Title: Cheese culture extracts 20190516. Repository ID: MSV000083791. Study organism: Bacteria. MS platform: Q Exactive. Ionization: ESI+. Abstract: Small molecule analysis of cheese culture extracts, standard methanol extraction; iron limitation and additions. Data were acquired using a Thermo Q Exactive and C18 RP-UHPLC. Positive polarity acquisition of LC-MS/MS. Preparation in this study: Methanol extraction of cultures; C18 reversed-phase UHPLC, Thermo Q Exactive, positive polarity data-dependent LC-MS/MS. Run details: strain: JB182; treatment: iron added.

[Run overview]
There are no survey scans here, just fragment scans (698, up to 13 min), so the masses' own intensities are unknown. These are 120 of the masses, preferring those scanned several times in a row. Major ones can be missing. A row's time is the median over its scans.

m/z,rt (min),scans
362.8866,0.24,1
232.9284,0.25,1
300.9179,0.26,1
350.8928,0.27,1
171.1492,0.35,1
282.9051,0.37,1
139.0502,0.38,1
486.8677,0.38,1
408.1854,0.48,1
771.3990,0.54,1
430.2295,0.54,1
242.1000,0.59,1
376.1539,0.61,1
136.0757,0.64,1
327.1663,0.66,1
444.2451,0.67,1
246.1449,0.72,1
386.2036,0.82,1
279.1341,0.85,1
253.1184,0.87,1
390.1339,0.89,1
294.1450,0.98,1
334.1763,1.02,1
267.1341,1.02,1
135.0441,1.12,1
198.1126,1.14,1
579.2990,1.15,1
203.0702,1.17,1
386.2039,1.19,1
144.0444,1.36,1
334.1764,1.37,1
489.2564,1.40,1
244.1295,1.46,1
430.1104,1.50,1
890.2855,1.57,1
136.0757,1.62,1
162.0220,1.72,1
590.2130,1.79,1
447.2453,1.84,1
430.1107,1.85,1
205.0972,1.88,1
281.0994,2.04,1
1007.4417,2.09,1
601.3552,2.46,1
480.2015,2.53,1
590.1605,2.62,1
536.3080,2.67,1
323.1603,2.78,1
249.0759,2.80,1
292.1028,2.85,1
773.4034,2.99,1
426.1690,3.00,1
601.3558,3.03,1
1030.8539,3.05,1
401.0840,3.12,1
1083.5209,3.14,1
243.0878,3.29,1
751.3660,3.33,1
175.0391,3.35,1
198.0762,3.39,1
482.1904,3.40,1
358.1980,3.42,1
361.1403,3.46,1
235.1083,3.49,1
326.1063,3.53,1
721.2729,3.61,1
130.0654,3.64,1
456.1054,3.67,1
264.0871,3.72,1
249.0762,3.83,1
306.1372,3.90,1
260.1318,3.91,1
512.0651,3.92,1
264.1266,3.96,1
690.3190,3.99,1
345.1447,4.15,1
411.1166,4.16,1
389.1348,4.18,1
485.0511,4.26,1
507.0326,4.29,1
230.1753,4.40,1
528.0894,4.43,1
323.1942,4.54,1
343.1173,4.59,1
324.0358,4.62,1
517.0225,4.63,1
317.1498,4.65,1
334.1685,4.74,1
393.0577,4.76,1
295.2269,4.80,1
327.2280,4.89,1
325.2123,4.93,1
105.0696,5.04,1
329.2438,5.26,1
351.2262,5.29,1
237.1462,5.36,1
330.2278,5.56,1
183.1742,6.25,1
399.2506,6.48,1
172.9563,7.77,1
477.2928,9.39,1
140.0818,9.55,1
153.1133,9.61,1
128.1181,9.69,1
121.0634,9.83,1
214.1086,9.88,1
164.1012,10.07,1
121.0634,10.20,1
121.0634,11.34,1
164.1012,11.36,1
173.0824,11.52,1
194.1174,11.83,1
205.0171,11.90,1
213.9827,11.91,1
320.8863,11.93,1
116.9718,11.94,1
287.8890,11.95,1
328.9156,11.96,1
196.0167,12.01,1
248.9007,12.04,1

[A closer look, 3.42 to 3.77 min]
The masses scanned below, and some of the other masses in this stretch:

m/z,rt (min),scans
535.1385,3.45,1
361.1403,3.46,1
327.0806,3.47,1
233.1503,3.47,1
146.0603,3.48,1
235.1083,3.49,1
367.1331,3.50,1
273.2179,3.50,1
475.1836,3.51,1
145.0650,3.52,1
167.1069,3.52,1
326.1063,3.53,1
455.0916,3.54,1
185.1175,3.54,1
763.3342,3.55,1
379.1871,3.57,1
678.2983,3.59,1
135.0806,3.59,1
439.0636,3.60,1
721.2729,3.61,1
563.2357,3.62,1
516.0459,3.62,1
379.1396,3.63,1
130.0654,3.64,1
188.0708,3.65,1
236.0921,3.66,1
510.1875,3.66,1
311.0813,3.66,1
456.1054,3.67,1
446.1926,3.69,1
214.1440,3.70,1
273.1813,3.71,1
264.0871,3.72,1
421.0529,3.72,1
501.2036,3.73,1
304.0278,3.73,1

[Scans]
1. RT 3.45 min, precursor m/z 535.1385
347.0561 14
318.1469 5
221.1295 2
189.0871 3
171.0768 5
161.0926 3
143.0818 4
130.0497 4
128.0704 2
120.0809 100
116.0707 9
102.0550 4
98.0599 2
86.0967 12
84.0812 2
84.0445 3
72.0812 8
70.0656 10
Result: Small ions: 171.0768 C7H11N2O3+, 120.0809 C8H10N+, 116.0707 C5H10NO2+, 86.0967 C5H12N+, 72.0812 C4H10N+, 70.0656 C4H8N+. Often a marker: 120.0809 (phenylalanine immonium); isomers are possible.

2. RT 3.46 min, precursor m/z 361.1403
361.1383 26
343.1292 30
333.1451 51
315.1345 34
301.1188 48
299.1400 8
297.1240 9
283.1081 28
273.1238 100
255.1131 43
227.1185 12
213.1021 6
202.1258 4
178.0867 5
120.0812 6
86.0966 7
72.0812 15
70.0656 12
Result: Likely formula C18H20N2O6 ([M+H]+, ion C18H21N2O6+).
Structure candidates for C18H20N2O6 [M+H]+, most likely first: CC1=C(CCC(=O)O)C(=Cc2[nH]c(C=O)c(C)c2CCC(=O)O)NC1=O (in silico): 0.09; Cc1c(-c2[nH]c(C=O)c(CCC(=O)O)c2C)[nH]c(C=O)c1CCC(=O)O (in silico): 0.03; Cc1c(C=O)[nH]c(-c2[nH]c(C=O)c(C)c2CCC(=O)O)c1CCC(=O)O (in silico): 0.03; something else: 0.85
Assigned peaks: 361.1383: precursor; 343.1292: C18H19N2O5+ (H2O lost); 333.1451: C17H21N2O5+ (CO lost); 315.1345: C17H19N2O4+ (CH2O2 lost); 301.1188: C16H17N2O4+ (C2H4O2 lost); 299.1400: C17H19N2O3+ (CH2O3 lost); 297.1240: C17H17N2O3+ (CH2O2 + H2O lost); 283.1081: C16H15N2O3+ (C2H6O3 lost); 273.1238: C15H17N2O3+ (C3H4O3 lost); 255.1131: C15H15N2O2+; 227.1185: C14H15N2O+; 213.1021: C13H13N2O+; 178.0867: C10H12NO2+; 120.0812: C8H10N+; 86.0966: C5H12N+; 72.0812: C4H10N+; 70.0656: C4H8N+

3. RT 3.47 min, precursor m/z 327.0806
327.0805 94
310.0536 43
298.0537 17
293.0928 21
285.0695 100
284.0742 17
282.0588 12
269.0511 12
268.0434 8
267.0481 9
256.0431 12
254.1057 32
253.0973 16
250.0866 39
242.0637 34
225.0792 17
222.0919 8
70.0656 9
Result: Likely formula C17H14N2O3S ([M+H]+, ion C17H15N2O3S+).
Assigned peaks: 327.0805: precursor; 310.0536: C17H12NO3S+ (NH3 lost); 298.0537: C16H12NO3S+ (CH3N lost); 293.0928: C17H13N2O3+ (H2S lost); 285.0695: C15H13N2O2S+ (C2H2O lost); 284.0742: C16H14NO2S+ (HNCO lost); 282.0588: C16H12NO2S+ (CH3NO lost); 269.0511: C15H11NO2S+•; 268.0434: C15H10NO2S+ (C2H5NO lost); 267.0481: C16H11O2S+ (CH4N2O lost); 256.0431: C14H10NO2S+ (C3H5NO lost); 254.1057: C15H14N2O2+•; 253.0973: C15H13N2O2+ (C2H2OS lost); 250.0866: C16H12NO2+ (CH3NOS lost); 242.0637: C14H12NOS+ (C3H3NO2 lost); 225.0792: C14H11NO2+•; 222.0919: C15H12NO+; 70.0656: C4H8N+

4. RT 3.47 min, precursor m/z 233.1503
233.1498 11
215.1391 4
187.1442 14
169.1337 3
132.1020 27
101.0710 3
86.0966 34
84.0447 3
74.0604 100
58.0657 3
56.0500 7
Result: Likely formula C10H20N2O4 ([M+H]+, ion C10H21N2O4+). Class: Carboxylic acids and derivatives.
Assigned peaks: 233.1498: precursor; 215.1391: C10H19N2O3+ (H2O lost); 187.1442: C9H19N2O2+ (CH2O2 lost); 132.1020: C6H14NO2+; 86.0966: C5H12N+; 74.0604: C3H8NO+; 56.0500: C3H6N+

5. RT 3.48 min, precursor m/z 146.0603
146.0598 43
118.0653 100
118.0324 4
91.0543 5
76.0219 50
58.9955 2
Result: The ion is C9H8NO+.
Assigned peaks: 146.0598: precursor; 118.0653: C8H8N+ (CO lost); 91.0543: C7H7+ (C2HNO lost)

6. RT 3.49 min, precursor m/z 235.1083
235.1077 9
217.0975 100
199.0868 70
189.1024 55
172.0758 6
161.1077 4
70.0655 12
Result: Likely formula C12H14N2O3 ([M+H]+, ion C12H15N2O3+).
Structure candidates for C12H14N2O3 [M+H]+, most likely first: 2-[(2-oxopiperidin-3-yl)amino]benzoic acid, O=C(O)c1ccccc1NC1CCCNC1=O: 0.07; Kleboxymycin, O=C1c2cccc(O)c2NC(O)C2CCCN12: 0.03; something else: 0.90
Assigned peaks: 235.1077: precursor; 217.0975: C12H13N2O2+ (H2O lost); 199.0868: C12H11N2O+ (2 H2O lost); 189.1024: C11H13N2O+ (CH2O2 lost); 172.0758: C11H10NO+ (CH5NO2 lost); 161.1077: C10H13N2+ (C2H2O3 lost); 70.0655: C4H8N+

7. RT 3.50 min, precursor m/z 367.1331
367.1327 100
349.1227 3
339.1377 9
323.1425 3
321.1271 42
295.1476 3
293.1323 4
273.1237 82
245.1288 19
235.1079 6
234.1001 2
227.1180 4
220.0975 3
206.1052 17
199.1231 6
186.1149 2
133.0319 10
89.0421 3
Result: Ion formula probably C17H23N2O5S+. This ion alone may not settle the call.
Assigned peaks: 367.1327: precursor; 339.1377: C16H23N2O4S+ (CO lost); 321.1271: C16H21N2O3S+ (CH2O2 lost); 293.1323: C15H21N2O2S+ (C2H2O3 lost); 273.1237: C15H17N2O3+ (C2H6O2S lost); 245.1288: C14H17N2O2+; 235.1079: C12H15N2O3+; 227.1180: C14H15N2O+; 220.0975: C12H14NO3+; 206.1052: C11H14N2O2+•; 199.1231: C13H15N2+; 133.0319: C5H9O2S+

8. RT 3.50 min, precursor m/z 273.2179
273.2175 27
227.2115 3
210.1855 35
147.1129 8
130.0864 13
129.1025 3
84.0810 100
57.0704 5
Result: Likely formula C14H28N2O3 ([M+H]+, ion C14H29N2O3+). Class: Carboxylic acids and derivatives.
Assigned peaks: 273.2175: precursor; 210.1855: C13H24NO+ (CH5NO2 lost); 147.1129: C6H15N2O2+; 130.0864: C6H12NO2+; 84.0810: C5H10N+; 57.0704: C4H9+

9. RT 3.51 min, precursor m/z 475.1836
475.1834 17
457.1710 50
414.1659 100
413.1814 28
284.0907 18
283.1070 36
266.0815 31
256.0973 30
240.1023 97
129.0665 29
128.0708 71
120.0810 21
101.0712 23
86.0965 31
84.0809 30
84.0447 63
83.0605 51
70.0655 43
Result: Small ions: 128.0708 C6H10NO2+, 120.0810 C8H10N+, 101.0712 C4H9N2O+, 86.0965 C5H12N+, 84.0809 C5H10N+, 84.0447 C4H6NO+, 83.0605 C4H7N2+, 70.0655 C4H8N+. Often a marker: 120.0810 (phenylalanine immonium), 86.0965 (leucine or isoleucine immonium), 84.0809 (lysine or pipecolate immonium); isomers are possible. Formula candidates: C22H27N4O8+, score 0.27.

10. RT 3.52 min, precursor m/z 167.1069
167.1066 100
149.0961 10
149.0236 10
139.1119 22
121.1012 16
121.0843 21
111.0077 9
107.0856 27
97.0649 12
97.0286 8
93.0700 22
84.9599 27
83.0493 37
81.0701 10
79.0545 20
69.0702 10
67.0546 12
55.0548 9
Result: The ion is C10H15O2+.
Assigned peaks: 167.1066: precursor; 149.0961: C10H13O+ (H2O lost); 139.1119: C9H15O+ (CO lost); 121.1012: C9H13+ (CH2O2 lost); 107.0856: C8H11+ (C2H4O2 lost); 97.0649: C6H9O+ (C4H6O lost); 97.0286: C5H5O2+ (C5H10 lost); 93.0700: C7H9+ (C3H6O2 lost); 83.0493: C5H7O+ (C5H8O lost); 81.0701: C6H9+ (C4H6O2 lost); 79.0545: C6H7+ (C4H8O2 lost); 69.0702: C5H9+ (C5H6O2 lost); 67.0546: C5H7+; 55.0548: C4H7+

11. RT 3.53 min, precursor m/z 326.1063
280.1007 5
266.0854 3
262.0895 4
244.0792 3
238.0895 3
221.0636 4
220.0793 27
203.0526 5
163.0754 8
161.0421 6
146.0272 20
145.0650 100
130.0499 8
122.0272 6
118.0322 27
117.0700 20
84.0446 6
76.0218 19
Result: Likely formula C15H19NO5S ([M+H]+, ion C15H20NO5S+).
Assigned peaks: 280.1007: C14H18NO3S+ (CH2O2 lost); 262.0895: C14H16NO2S+ (CH2O2 + H2O lost); 220.0793: C12H14NOS+; 203.0526: C12H11OS+; 163.0754: C10H11O2+; 161.0421: C10H9S+; 146.0272: C5H8NO2S+; 145.0650: C10H9O+; 130.0499: C5H8NO3+; 122.0272: C3H8NO2S+; 118.0322: C4H8NOS+; 117.0700: C9H9+; 84.0446: C4H6NO+; 76.0218: C2H6NS+

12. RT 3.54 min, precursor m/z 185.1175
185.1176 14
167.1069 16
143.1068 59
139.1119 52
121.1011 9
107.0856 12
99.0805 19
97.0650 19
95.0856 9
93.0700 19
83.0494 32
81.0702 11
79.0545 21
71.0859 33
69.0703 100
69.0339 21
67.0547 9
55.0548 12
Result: The ion is C10H17O3+.
Assigned peaks: 185.1176: precursor; 167.1069: C10H15O2+ (H2O lost); 143.1068: C8H15O2+ (C2H2O lost); 139.1119: C9H15O+ (CH2O2 lost); 121.1011: C9H13+ (CH2O2 + H2O lost); 107.0856: C8H11+ (C2H6O3 lost); 99.0805: C6H11O+ (C4H6O2 lost); 97.0650: C6H9O+ (C4H8O2 lost); 95.0856: C7H11+ (C3H6O3 lost); 93.0700: C7H9+ (C3H8O3 lost); 83.0494: C5H7O+; 81.0702: C6H9+; 79.0545: C6H7+; 71.0859: C5H11+; 69.0703: C5H9+; 69.0339: C4H5O+; 67.0547: C5H7+; 55.0548: C4H7+

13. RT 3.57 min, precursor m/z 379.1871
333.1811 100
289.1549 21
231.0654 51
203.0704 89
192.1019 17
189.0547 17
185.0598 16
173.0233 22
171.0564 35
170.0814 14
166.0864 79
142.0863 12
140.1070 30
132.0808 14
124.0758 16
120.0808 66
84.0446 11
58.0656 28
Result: Ion formula probably C19H27N2O6+.
Assigned peaks: 333.1811: C18H25N2O4+ (CH2O2 lost); 289.1549: C16H21N2O3+ (C3H6O3 lost); 231.0654: C13H11O4+; 203.0704: C12H11O3+; 192.1019: C11H14NO2+; 189.0547: C11H9O3+; 185.0598: C12H9O2+; 171.0564: C10H7N2O+; 170.0814: C8H12NO3+; 166.0864: C9H12NO2+; 142.0863: C7H12NO2+; 140.1070: C8H14NO+; 132.0808: C9H10N+; 124.0758: C7H10NO+; 120.0808: C8H10N+; 84.0446: C4H6NO+; 58.0656: C3H8N+

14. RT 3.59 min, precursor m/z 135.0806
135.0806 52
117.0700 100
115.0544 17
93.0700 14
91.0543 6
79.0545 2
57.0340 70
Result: Ion formula probably C9H11O+. Possibly formed in the source.
Assigned peaks: 135.0806: precursor; 117.0700: C9H9+ (H2O lost); 93.0700: C7H9+ (C2H2O lost); 91.0543: C7H7+ (C2H4O lost); 57.0340: C3H5O+ (C6H6 lost)

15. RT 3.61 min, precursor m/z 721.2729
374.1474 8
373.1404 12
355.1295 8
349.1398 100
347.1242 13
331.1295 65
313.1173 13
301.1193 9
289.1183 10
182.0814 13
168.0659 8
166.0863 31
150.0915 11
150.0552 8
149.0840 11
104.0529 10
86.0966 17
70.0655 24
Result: Small ions: 168.0659 C8H10NO3+, 150.0915 C9H12NO+, 86.0966 C5H12N+, 70.0655 C4H8N+. Often a marker: 86.0966 (leucine or isoleucine immonium), 70.0655 (proline immonium); isomers are possible.

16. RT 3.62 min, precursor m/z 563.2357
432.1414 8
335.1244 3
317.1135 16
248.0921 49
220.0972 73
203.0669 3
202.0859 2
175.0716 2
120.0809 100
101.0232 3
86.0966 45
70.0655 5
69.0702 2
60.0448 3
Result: Formula C32H32F2N2O5 ([M+H]+), rings plus double bonds: 17. No structure assigned.
Assigned peaks: 432.1414: C26H20F2NO3+; 248.0921: C13H14NO4+; 220.0972: C12H14NO3+; 120.0809: C8H10N+; 86.0966: C5H12N+; 70.0655: C4H8N+

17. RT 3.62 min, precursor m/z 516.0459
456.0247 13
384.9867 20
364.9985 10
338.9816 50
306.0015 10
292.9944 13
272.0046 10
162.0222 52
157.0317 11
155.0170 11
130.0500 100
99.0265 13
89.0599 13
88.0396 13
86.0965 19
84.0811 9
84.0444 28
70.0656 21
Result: Precursor loses C2H4O2 to 456.0247. Small ions: 130.0500 C5H8NO3+, 89.0599 C4H9O2+, 88.0396 C3H6NO2+, 86.0965 C5H12N+, 84.0811 C5H10N+, 84.0444 C4H6NO+, 70.0656 C4H8N+. Often a marker: 86.0965 (leucine or isoleucine immonium), 84.0444 (glutamate or glutamine fragment), 70.0656 (proline immonium); isomers are possible.

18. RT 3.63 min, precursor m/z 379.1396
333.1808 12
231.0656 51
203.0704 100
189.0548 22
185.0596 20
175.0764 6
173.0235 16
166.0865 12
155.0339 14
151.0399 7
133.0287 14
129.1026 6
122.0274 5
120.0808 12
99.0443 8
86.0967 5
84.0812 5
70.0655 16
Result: Small ions: 166.0865 C9H12NO2+, 155.0339 C7H7O4+, 129.1026 C6H13N2O+, 120.0808 C8H10N+, 99.0443 C5H7O2+, 86.0967 C5H12N+, 84.0812 C5H10N+, 70.0655 C4H8N+. Often a marker: 70.0655 (proline immonium); isomers are possible.

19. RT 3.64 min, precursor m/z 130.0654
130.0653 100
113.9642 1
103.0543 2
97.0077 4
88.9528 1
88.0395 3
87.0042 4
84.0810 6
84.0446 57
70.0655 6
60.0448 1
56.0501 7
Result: Ion formula probably C9H8N+.

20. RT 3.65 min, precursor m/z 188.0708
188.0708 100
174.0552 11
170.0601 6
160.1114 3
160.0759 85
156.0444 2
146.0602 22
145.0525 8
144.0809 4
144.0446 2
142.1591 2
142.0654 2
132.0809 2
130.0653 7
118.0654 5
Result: The ion is C11H10NO2+.
Assigned peaks: 188.0708: precursor; 174.0552: C10H8NO2+ (CH2 lost); 170.0601: C11H8NO+ (H2O lost); 160.0759: C10H10NO+ (CO lost); 146.0602: C9H8NO+ (C2H2O lost); 144.0809: C10H10N+ (CO2 lost); 130.0653: C9H8N+ (C2H2O2 lost); 118.0654: C8H8N+ (C3H2O2 lost)

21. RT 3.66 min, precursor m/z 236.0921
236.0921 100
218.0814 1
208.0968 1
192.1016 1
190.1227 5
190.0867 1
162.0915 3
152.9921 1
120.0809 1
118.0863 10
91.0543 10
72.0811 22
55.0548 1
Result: Ion formula probably C12H14NO4+.
Assigned peaks: 236.0921: precursor; 208.0968: C11H14NO3+ (CO lost); 192.1016: C11H14NO2+ (CO2 lost); 162.0915: C10H12NO+ (C2H2O3 lost); 91.0543: C7H7+; 72.0811: C4H10N+

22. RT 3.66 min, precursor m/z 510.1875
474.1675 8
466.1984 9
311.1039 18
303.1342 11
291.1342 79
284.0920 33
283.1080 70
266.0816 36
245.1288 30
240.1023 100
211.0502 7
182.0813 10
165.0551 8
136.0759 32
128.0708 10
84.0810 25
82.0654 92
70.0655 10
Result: Reads as calcium adduct ion (CaC16H39N2O11Cl+).

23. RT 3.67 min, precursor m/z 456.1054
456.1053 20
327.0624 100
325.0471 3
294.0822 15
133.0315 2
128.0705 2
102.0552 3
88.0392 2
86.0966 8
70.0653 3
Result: Precursor loses C5H7NO3 to 327.0624. Small ions: 86.0966 C5H12N+. Formula candidates: C22H22N3O4S2+, score 0.19; C18H19FN3O10+, score 0.11.

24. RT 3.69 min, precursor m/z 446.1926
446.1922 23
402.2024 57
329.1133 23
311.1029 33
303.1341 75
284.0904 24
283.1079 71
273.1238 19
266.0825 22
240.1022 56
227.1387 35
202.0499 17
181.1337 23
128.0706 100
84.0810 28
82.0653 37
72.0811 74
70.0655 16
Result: Precursor loses CO2 to 402.2024. Formula candidates: C22H28N3O7+, score 0.63. Top candidate: [M+H]+ of C22H27N3O7. If C22H28N3O7+: peaks explained: 402.2024 C21H28N3O5+, 329.1133 C17H17N2O5+, 311.1029 C17H15N2O4+, 303.1341 C16H19N2O4+, 283.1079 C16H15N2O3+, 273.1238 C15H17N2O3+, 266.0825 C16H12NO3+, 240.1022 C15H14NO2+, 227.1387 C11H19N2O3+, 202.0499 C11H8NO3+, 181.1337 C10H17N2O+, 128.0706 C6H10NO2+, 84.0810 C5H10N+, 82.0653 C5H8N+, 72.0811 C4H10N+, 70.0655 C4H8N+.

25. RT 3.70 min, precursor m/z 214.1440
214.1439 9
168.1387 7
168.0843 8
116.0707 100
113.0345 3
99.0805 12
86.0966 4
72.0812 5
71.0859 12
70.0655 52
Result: The ion is C11H20NO3+. Possibly formed in the source.
Assigned peaks: 214.1439: precursor; 168.1387: C10H18NO+ (CH2O2 lost); 116.0707: C5H10NO2+ (C6H10O lost); 99.0805: C6H11O+; 86.0966: C5H12N+; 72.0812: C4H10N+; 71.0859: C5H11+; 70.0655: C4H8N+

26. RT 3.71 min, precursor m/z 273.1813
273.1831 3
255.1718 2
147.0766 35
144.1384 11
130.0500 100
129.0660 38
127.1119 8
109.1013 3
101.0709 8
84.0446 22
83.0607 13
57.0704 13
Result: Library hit: C(CC)CCCCC(=O)NC(CCC(N)=O)C(=O)O; C13H24N2O4; [M+H]+.
Assigned peaks: 273.1831: precursor; 147.0766: C5H11N2O3+ (*NC(CCC(N)=O)C(=O)O); 144.1384: C8H18NO+ (*NC(=O)CCCCCCC); 130.0500: C5H8NO3+ (*C(CCC(N)=O)C(=O)O); 129.0660: C5H9N2O2+; 127.1119: C8H15O+ (*C(=O)CCCCCCC); 109.1013: C8H13+; 101.0709: C4H9N2O+; 84.0446: C4H6NO+; 83.0607: C4H7N2+; 57.0704: C4H9+ (*CCCC)

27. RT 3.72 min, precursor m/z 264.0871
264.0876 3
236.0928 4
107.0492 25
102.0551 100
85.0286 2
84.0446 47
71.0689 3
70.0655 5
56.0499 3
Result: Ion formula probably C13H14NO5+.
Structure candidates for C13H15NO6 [M+H-H2O]+, most likely first: 4-Hydroxyphenylacetylglutamate, O=C(O)CCC(NC(=O)Cc1ccc(O)cc1)C(=O)O: 0.12; something else: 0.88
Assigned peaks: 264.0876: precursor; 236.0928: C12H14NO4+ (CO lost); 107.0492: C7H7O+; 102.0551: C4H8NO2+; 84.0446: C4H6NO+; 70.0655: C4H8N+

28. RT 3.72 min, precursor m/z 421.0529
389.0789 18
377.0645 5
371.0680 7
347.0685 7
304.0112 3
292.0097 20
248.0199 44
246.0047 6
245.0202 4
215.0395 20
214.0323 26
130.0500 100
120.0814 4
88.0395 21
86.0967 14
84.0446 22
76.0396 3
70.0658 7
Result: Precursor loses C5H7NO3 to 292.0097. Small ions: 130.0500 C5H8NO3+, 88.0395 C3H6NO2+, 86.0967 C5H12N+, 84.0446 C4H6NO+. Often a marker: 84.0446 (glutamate or glutamine fragment); isomers are possible. Formula candidates: C9H19N4O11P2+, score 0.09.

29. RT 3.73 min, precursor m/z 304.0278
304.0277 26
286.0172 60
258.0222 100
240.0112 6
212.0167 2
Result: Likely formula C14H9NO5S ([M+H]+, ion C14H10NO5S+).
Assigned peaks: 304.0277: precursor; 286.0172: C14H8NO4S+ (H2O lost); 258.0222: C13H8NO3S+ (CH2O2 lost)

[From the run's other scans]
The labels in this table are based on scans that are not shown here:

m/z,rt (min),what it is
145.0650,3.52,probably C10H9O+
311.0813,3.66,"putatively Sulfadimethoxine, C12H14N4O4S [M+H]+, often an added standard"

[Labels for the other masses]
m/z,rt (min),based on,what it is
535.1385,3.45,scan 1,not assigned
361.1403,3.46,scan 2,probably C18H20N2O6 [M+H]+
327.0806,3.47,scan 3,probably C17H14N2O3S [M+H]+
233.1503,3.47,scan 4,probably C10H20N2O4 [M+H]+
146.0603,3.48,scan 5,C9H8NO+
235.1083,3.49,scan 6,probably C12H14N2O3 [M+H]+
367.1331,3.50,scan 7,tentatively C17H23N2O5S+
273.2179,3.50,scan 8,probably C14H28N2O3 [M+H]+
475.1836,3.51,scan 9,not assigned
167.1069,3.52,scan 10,C10H15O2+
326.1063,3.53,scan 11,probably C15H19NO5S [M+H]+
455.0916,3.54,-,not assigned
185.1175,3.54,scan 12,C10H17O3+
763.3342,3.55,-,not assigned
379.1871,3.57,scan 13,tentatively C19H27N2O6+
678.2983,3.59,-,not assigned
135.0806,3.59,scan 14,tentatively C9H11O+
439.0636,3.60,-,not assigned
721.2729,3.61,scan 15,not assigned
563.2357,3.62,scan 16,probably C32H32F2N2O5 [M+H]+
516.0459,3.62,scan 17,not assigned
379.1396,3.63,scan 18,not assigned
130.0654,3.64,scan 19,tentatively C9H8N+
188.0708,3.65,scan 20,C11H10NO2+
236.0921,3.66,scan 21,tentatively C12H14NO4+
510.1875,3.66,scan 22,probably a calcium adduct ion
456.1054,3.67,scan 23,not assigned
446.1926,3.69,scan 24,not assigned
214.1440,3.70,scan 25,C11H20NO3+
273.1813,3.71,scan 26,"putatively CCCCCCCC(=O)NC(CCC(N)=O)C(=O)O, C13H24N2O4 [M+H]+"
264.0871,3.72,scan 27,tentatively C13H14NO5+
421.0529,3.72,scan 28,not assigned
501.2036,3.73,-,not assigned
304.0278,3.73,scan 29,probably C14H9NO5S [M+H]+